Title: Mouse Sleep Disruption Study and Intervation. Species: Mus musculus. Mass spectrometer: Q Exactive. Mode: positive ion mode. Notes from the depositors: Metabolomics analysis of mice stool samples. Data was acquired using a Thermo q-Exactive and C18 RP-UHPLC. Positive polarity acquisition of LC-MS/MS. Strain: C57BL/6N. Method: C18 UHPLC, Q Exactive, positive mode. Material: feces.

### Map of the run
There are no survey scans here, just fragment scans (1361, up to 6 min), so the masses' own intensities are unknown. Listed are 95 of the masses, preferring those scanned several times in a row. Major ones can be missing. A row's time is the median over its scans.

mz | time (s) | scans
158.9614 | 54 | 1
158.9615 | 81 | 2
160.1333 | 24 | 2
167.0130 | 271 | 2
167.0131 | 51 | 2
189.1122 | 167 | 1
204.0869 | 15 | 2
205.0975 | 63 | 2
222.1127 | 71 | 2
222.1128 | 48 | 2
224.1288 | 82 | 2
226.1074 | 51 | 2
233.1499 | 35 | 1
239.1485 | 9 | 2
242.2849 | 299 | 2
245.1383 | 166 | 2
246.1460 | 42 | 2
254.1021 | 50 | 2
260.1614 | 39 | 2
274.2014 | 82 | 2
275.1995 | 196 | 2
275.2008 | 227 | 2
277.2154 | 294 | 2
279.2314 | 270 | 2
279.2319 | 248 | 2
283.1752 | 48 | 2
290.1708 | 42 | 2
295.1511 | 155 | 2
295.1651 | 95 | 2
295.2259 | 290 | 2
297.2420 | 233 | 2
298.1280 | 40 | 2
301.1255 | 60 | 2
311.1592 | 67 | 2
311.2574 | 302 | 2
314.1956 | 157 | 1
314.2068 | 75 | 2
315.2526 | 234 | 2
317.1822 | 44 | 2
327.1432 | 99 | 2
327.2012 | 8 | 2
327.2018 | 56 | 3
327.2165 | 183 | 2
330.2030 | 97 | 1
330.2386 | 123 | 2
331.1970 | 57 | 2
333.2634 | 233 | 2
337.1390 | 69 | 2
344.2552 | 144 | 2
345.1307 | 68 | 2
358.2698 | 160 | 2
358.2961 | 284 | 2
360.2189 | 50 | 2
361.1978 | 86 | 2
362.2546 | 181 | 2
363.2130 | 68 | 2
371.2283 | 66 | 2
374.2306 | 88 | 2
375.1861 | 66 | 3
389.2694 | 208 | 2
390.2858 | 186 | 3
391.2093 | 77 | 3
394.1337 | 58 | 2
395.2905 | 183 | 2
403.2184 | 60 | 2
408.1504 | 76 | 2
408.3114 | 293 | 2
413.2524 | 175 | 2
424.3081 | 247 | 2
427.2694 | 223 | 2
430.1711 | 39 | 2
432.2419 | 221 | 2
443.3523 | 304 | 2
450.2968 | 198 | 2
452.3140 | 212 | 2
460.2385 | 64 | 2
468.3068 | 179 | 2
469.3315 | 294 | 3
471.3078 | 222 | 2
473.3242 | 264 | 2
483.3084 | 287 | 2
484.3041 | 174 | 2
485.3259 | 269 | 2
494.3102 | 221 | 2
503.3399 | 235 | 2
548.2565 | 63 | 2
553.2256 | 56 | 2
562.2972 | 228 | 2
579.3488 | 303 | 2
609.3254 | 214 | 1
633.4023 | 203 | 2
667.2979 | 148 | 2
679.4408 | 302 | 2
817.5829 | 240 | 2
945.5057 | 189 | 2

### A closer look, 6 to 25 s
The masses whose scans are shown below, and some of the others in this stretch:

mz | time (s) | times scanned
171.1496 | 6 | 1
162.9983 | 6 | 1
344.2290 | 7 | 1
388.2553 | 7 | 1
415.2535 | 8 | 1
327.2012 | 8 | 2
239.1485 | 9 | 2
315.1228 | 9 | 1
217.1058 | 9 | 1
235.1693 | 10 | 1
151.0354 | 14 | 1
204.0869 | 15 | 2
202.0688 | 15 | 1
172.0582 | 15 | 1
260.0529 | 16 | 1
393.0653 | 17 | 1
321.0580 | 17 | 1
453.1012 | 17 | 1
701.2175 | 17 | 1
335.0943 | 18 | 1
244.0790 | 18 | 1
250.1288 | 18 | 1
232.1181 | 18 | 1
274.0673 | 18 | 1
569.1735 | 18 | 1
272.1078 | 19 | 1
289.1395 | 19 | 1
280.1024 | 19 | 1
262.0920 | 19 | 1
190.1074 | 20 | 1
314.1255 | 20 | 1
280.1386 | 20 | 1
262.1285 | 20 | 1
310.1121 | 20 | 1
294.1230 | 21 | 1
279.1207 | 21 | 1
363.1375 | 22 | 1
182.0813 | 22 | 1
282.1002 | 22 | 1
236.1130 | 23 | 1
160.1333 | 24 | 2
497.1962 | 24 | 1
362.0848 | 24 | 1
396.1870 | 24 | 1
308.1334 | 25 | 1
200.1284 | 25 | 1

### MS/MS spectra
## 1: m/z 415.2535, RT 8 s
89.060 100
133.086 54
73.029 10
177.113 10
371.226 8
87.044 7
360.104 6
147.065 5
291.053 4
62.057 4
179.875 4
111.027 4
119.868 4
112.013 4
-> Likely Nonaethylene glycol, OCCOCCOCCOCCOCCOCCOCCOCCOCCO (C18H38O10, [M+H]+). Likely class: Organooxygen compounds. This scan alone may not settle the call.
Ranked candidates for C18H38O10 [M+H]+: Nonaethylene glycol, OCCOCCOCCOCCOCCOCCOCCOCCOCCO, p=80% | something else, p=20%

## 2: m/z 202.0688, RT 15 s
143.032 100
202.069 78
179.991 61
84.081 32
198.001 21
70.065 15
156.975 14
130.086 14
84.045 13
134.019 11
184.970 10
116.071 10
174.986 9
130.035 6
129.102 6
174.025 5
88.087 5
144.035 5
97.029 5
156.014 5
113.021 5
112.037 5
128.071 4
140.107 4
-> Likely formula C6H13NO5 ([M+Na]+, ion C6H13NNaO5+).
Ranked candidates for C6H13NO5 [M+Na]+: Glucosamine, NC1C(O)OC(CO)C(O)C1O, p=9% | 2-amino-6-(hydroxymethyl)oxane-3,4,5-triol, NC1OC(CO)C(O)C(O)C1O, p=8% | something else, p=83%

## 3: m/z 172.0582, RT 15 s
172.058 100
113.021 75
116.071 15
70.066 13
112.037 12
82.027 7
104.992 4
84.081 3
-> Likely formula C5H11NO4 ([M+Na]+, ion C5H11NNaO4+). Likely class: Organooxygen compounds.
Ranked candidates for C5H11NO4 [M+Na]+: 3-amino-5-(hydroxymethyl)oxolane-2,4-diol, NC1C(O)OC(CO)C1O, p=8% | beta-lyxofuranosylamine, NC1OC(CO)C(O)C1O, p=6% | 4-amino-4-deoxy-arabinopyranose, NC1COC(O)C(O)C1O, p=3% | something else, p=83%

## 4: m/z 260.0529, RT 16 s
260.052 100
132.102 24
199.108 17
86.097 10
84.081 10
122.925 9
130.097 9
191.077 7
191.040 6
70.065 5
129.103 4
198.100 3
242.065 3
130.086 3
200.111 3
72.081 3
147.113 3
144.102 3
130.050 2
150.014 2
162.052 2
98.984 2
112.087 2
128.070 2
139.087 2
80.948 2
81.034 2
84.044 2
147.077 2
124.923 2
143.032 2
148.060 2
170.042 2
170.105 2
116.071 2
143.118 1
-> By mass alone: 130.050 C5H8NO3+, 112.087 C5H10N3+, 84.044 C4H6NO+, 72.081 C4H10N+, 70.065 C4H8N+. Possible markers: 70.065 (proline immonium).

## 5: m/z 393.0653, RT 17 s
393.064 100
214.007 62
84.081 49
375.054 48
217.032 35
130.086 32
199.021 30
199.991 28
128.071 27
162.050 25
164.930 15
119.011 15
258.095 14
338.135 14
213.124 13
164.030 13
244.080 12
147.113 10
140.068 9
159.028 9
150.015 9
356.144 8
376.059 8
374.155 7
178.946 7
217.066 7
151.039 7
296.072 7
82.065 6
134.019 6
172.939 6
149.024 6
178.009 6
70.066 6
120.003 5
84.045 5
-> Mass differences fit H2O to 375.054, C6H8O6 to 217.032. By mass alone: 84.081 C5H10N+, 84.045 C4H6NO+, 82.065 C5H8N+, 70.066 C4H8N+. Possible markers: 84.081 (lysine or pipecolate immonium).

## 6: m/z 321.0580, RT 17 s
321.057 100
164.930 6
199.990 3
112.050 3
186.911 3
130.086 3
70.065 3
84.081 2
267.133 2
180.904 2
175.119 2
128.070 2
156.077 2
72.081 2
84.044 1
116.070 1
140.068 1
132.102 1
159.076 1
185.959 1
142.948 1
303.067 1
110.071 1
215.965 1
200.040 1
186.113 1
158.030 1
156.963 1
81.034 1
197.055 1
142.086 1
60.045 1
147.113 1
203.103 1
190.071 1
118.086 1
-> By mass alone: 156.077 C6H10N3O2+, 112.050 C4H6N3O+, 84.081 C5H10N+, 72.081 C4H10N+, 70.065 C4H8N+. Possible markers: 84.081 (lysine or pipecolate immonium), 70.065 (proline immonium).

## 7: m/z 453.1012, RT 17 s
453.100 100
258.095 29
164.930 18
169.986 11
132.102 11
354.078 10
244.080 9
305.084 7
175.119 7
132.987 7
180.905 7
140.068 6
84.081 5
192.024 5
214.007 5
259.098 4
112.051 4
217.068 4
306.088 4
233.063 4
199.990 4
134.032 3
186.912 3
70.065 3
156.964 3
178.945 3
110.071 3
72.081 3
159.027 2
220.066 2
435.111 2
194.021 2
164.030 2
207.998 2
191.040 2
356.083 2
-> By mass alone: 110.071 C5H8N3+, 84.081 C5H10N+, 72.081 C4H10N+, 70.065 C4H8N+. Possible markers: 84.081 (lysine or pipecolate immonium).

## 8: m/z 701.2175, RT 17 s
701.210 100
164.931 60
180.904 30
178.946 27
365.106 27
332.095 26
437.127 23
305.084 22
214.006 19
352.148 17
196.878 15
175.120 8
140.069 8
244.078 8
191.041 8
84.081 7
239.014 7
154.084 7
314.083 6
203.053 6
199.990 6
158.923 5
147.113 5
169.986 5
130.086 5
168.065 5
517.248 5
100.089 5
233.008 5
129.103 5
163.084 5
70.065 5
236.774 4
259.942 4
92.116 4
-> By mass alone: 147.113 C6H15N2O2+, 129.103 C6H13N2O+, 84.081 C5H10N+, 70.065 C4H8N+.

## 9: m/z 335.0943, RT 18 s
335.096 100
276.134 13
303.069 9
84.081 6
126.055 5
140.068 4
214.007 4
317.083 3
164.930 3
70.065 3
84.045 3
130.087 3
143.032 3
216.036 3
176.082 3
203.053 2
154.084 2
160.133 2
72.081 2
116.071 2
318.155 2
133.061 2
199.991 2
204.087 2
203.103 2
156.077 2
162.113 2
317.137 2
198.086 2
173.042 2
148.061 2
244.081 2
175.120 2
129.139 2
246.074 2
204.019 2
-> Mass differences fit H2O to 317.083, CH4O to 303.069, C5H8O4 to 203.053, C6H10O5 to 173.042. By mass alone: 130.087 C6H12NO2+, 84.081 C5H10N+, 84.045 C4H6NO+, 72.081 C4H10N+, 70.065 C4H8N+. Possible markers: 84.081 (lysine or pipecolate immonium), 84.045 (glutamate or glutamine fragment), 70.065 (proline immonium).

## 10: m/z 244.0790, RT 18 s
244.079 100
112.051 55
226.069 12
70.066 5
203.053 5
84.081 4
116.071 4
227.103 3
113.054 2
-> Likely formula C8H15NO6 ([M+Na]+, ion C8H15NNaO6+).

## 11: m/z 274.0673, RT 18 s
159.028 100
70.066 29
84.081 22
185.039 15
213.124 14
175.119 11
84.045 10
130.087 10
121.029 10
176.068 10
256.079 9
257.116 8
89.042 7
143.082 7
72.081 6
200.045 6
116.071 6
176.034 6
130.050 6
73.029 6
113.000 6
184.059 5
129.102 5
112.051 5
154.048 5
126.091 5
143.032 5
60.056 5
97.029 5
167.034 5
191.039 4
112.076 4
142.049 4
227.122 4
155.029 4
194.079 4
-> Ranked ion formulas (unconfirmed): C9H12N3O7+ 0.47. By mass alone: 143.082 C6H11N2O2+, 84.081 C5H10N+, 84.045 C4H6NO+, 72.081 C4H10N+, 70.066 C4H8N+. Possible markers: 84.081 (lysine or pipecolate immonium), 70.066 (proline immonium).

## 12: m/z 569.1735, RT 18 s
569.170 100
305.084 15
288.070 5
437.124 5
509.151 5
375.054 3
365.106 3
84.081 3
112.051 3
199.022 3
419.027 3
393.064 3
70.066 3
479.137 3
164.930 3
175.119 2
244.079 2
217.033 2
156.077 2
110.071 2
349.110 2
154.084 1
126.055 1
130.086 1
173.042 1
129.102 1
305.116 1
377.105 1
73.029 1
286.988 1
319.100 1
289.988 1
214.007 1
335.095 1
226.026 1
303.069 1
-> Mass differences fit C2H4O2 to 509.151. By mass alone: 126.055 C6H8NO2+, 110.071 C5H8N3+, 84.081 C5H10N+, 73.029 C3H5O2+, 70.066 C4H8N+. Possible markers: 84.081 (lysine or pipecolate immonium), 70.066 (proline immonium).

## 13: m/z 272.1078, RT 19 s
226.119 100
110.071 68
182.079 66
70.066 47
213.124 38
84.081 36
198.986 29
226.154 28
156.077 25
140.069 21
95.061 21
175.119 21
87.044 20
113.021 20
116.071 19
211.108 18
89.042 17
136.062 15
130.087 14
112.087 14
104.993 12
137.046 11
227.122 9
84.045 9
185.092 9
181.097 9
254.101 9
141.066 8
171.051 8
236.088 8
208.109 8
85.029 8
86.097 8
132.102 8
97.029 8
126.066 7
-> By mass alone: 116.071 C5H10NO2+, 95.061 C5H7N2+, 87.044 C4H7O2+, 84.081 C5H10N+, 70.066 C4H8N+. Possible markers: 84.081 (lysine or pipecolate immonium), 70.066 (proline immonium).

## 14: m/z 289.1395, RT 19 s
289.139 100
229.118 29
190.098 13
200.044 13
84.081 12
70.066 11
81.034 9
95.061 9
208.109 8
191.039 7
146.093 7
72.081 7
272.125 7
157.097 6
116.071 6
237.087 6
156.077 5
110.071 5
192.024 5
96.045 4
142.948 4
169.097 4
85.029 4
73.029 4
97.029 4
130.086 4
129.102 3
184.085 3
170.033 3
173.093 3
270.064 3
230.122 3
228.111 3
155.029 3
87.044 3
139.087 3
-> Likely formula C12H20N2O6 ([M+H]+, ion C12H21N2O6+). This scan alone may not settle the call.

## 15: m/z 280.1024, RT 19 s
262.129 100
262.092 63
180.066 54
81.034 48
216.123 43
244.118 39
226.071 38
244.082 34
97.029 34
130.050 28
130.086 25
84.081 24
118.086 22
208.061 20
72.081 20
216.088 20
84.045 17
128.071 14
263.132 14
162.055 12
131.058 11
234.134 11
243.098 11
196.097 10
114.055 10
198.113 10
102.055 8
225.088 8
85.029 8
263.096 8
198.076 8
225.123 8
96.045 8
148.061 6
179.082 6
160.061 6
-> Likely formula C10H17NO8 ([M+H]+, ion C10H18NO8+). This scan alone may not settle the call.
Ranked candidates for C10H17NO8 [M+H]+: O=C(O)CCC(NCC1(O)OCC(O)C1O)C(=O)O (in silico), p=6% | O=C(O)CCC(NCC(=O)C(O)C(O)CO)C(=O)O (in silico), p=3% | NC(CCC(=O)O)C(=O)OCC1OC(O)C(O)C1O, p=3% | something else, p=88%

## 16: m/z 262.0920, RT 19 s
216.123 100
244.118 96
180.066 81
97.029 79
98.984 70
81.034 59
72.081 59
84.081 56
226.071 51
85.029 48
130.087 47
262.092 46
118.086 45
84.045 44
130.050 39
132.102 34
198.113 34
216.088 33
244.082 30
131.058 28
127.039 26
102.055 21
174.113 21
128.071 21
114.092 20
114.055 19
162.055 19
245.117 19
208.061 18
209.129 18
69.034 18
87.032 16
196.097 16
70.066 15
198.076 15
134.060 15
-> Elutes with scan 15, and the two masses fit one molecule, C10H17NO8, as [M+H]+ there and [M+H-H2O]+ here. That would make the ion C10H16NO7+.

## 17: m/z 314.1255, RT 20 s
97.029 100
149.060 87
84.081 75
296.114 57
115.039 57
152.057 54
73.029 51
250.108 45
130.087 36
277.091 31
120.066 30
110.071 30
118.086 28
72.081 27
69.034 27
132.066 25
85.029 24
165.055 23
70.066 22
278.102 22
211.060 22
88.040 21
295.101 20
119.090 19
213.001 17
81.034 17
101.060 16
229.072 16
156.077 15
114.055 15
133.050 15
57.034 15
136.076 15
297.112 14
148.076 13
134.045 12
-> Ranked ion formulas (unconfirmed): C14H20NO7+ 0.39. Mass differences fit H2O to 296.114. By mass alone: 120.066 C4H10NO3+, 118.086 C5H12NO2+, 115.039 C5H7O3+, 84.081 C5H10N+, 73.029 C3H5O2+. Possible markers: 84.081 (lysine or pipecolate immonium).

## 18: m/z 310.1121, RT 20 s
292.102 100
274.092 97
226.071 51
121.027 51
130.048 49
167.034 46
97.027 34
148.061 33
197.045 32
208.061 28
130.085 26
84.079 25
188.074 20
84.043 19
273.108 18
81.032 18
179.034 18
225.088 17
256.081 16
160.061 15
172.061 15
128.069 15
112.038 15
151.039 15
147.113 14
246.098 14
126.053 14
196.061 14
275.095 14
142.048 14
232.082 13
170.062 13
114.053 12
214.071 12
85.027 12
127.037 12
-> [M+H]+ of C11H19NO9; best candidate, uncertain: N-acetylneuraminate, CC(=O)NC1C(O)CC(O)(C(=O)O)OC1C(O)C(O)CO. Likely class: Organooxygen compounds.
Ranked candidates for C11H19NO9 [M+H]+: N-acetylneuraminate, CC(=O)NC1C(O)CC(O)(C(=O)O)OC1C(O)C(O)CO, p=61% | Aceneuramic acid, CC(=O)NC(C(O)CC(=O)C(=O)O)C(O)C(O)C(O)CO, p=8% | CC(=O)NC(C(O)C(O)CO)C1OC(O)(C(=O)O)CC1O, p=4% | CC(=O)NC1C(O)CC2(OC1C(O)C(O)CO)OC2(O)O, p=3% | something else, p=24%

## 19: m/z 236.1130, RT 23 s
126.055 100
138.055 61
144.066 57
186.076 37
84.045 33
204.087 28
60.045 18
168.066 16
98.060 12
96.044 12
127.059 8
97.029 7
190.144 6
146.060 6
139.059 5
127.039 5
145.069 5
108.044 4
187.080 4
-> Likely Methyl 2-acetamido-2-deoxy-glucopyranoside, COC1OC(CO)C(O)C(O)C1NC(C)=O or a close isomer (C9H17NO6, [M+H]+). Likely class: Organooxygen compounds.
Ranked candidates for C9H17NO6 [M+H]+: Methyl 2-acetamido-2-deoxy-glucopyranoside, COC1OC(CO)C(O)C(O)C1NC(C)=O, p=30% | COC1OC(CO)C(O)C(NC(C)=O)C1O, p=4% | COC1OC(C(O)CO)C(O)C1NC(C)=O, p=3% | something else, p=63%

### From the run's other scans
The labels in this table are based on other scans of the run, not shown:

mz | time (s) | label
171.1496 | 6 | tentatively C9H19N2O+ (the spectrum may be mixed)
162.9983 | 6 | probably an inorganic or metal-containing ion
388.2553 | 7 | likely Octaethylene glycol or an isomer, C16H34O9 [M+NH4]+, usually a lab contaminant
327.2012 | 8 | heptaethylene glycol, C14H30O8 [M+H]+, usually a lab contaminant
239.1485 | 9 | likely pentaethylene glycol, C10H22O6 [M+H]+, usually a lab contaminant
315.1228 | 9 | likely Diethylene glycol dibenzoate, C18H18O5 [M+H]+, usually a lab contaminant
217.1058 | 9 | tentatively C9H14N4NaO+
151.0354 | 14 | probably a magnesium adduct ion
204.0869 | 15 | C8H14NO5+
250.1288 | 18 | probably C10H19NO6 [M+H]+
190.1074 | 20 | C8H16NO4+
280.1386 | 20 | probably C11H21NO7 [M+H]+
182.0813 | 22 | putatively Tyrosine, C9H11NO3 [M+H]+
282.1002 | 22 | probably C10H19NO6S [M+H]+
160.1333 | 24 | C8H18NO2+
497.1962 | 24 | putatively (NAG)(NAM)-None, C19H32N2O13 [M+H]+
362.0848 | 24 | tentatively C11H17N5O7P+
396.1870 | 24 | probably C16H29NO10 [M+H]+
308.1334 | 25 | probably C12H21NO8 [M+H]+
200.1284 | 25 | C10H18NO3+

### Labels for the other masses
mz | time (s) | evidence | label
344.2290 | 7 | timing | probably [M+NH4]+ of the molecule that gives 327.2012 (heptaethylene glycol), usually a lab contaminant
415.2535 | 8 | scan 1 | likely Nonaethylene glycol, C18H38O10 [M+H]+, usually a lab contaminant
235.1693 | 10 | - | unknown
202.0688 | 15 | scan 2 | probably C6H13NO5 [M+Na]+
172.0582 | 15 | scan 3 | probably C5H11NO4 [M+Na]+
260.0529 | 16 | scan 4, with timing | probably [M+K]+ of the molecule that gives 244.0790 (C8H15NO6)
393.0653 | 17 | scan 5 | unknown
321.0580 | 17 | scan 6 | unknown
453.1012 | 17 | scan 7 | unknown
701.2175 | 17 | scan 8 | unknown
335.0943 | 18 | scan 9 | unknown
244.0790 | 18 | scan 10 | probably C8H15NO6 [M+Na]+
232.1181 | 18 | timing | probably [M+H-H2O]+ of the molecule that gives 250.1288 (C10H19NO6)
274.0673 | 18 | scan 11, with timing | probably [M+K]+ of the molecule that gives 236.1130 (likely Methyl 2-acetamido-2-deoxy-glucopyranoside or an isomer)
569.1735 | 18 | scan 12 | unknown
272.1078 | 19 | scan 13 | unknown
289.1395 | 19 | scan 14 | probably C12H20N2O6 [M+H]+
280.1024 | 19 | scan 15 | probably C10H17NO8 [M+H]+
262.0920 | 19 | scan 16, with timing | probably [M+H-H2O]+ of the molecule that gives 280.1024 (C10H17NO8)
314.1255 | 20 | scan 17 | unknown
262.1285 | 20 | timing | probably [M+H-H2O]+ of the molecule that gives 280.1386 (C11H21NO7)
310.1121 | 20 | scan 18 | tentatively N-acetylneuraminate, C11H19NO9 [M+H]+
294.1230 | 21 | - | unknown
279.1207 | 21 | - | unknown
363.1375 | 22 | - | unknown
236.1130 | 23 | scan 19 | likely Methyl 2-acetamido-2-deoxy-glucopyranoside or an isomer, C9H17NO6 [M+H]+

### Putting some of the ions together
- At 8 s, 2 masses probably come from one molecule, heptaethylene glycol (C14H30O8), usually a lab contaminant: 327.2012 [M+H]+ and 344.2290 [M+NH4]+.
- At 18 s, 2 masses probably come from one molecule, C8H15NO6: 244.0790 [M+Na]+ and 260.0529 [M+K]+.
- At 18 s, 2 masses probably come from one molecule, C10H19NO6: 250.1288 [M+H]+ and 232.1181 [M+H-H2O]+.
- At 19 s, 2 masses probably come from one molecule, C10H17NO8: 280.1024 [M+H]+ and 262.0920 [M+H-H2O]+.
- At 20 s, 2 masses probably come from one molecule, C11H21NO7: 280.1386 [M+H]+ and 262.1285 [M+H-H2O]+.
- At 23 s, 2 masses probably come from one molecule, likely Methyl 2-acetamido-2-deoxy-glucopyranoside or an isomer (C9H17NO6): 236.1130 [M+H]+ and 274.0673 [M+K]+.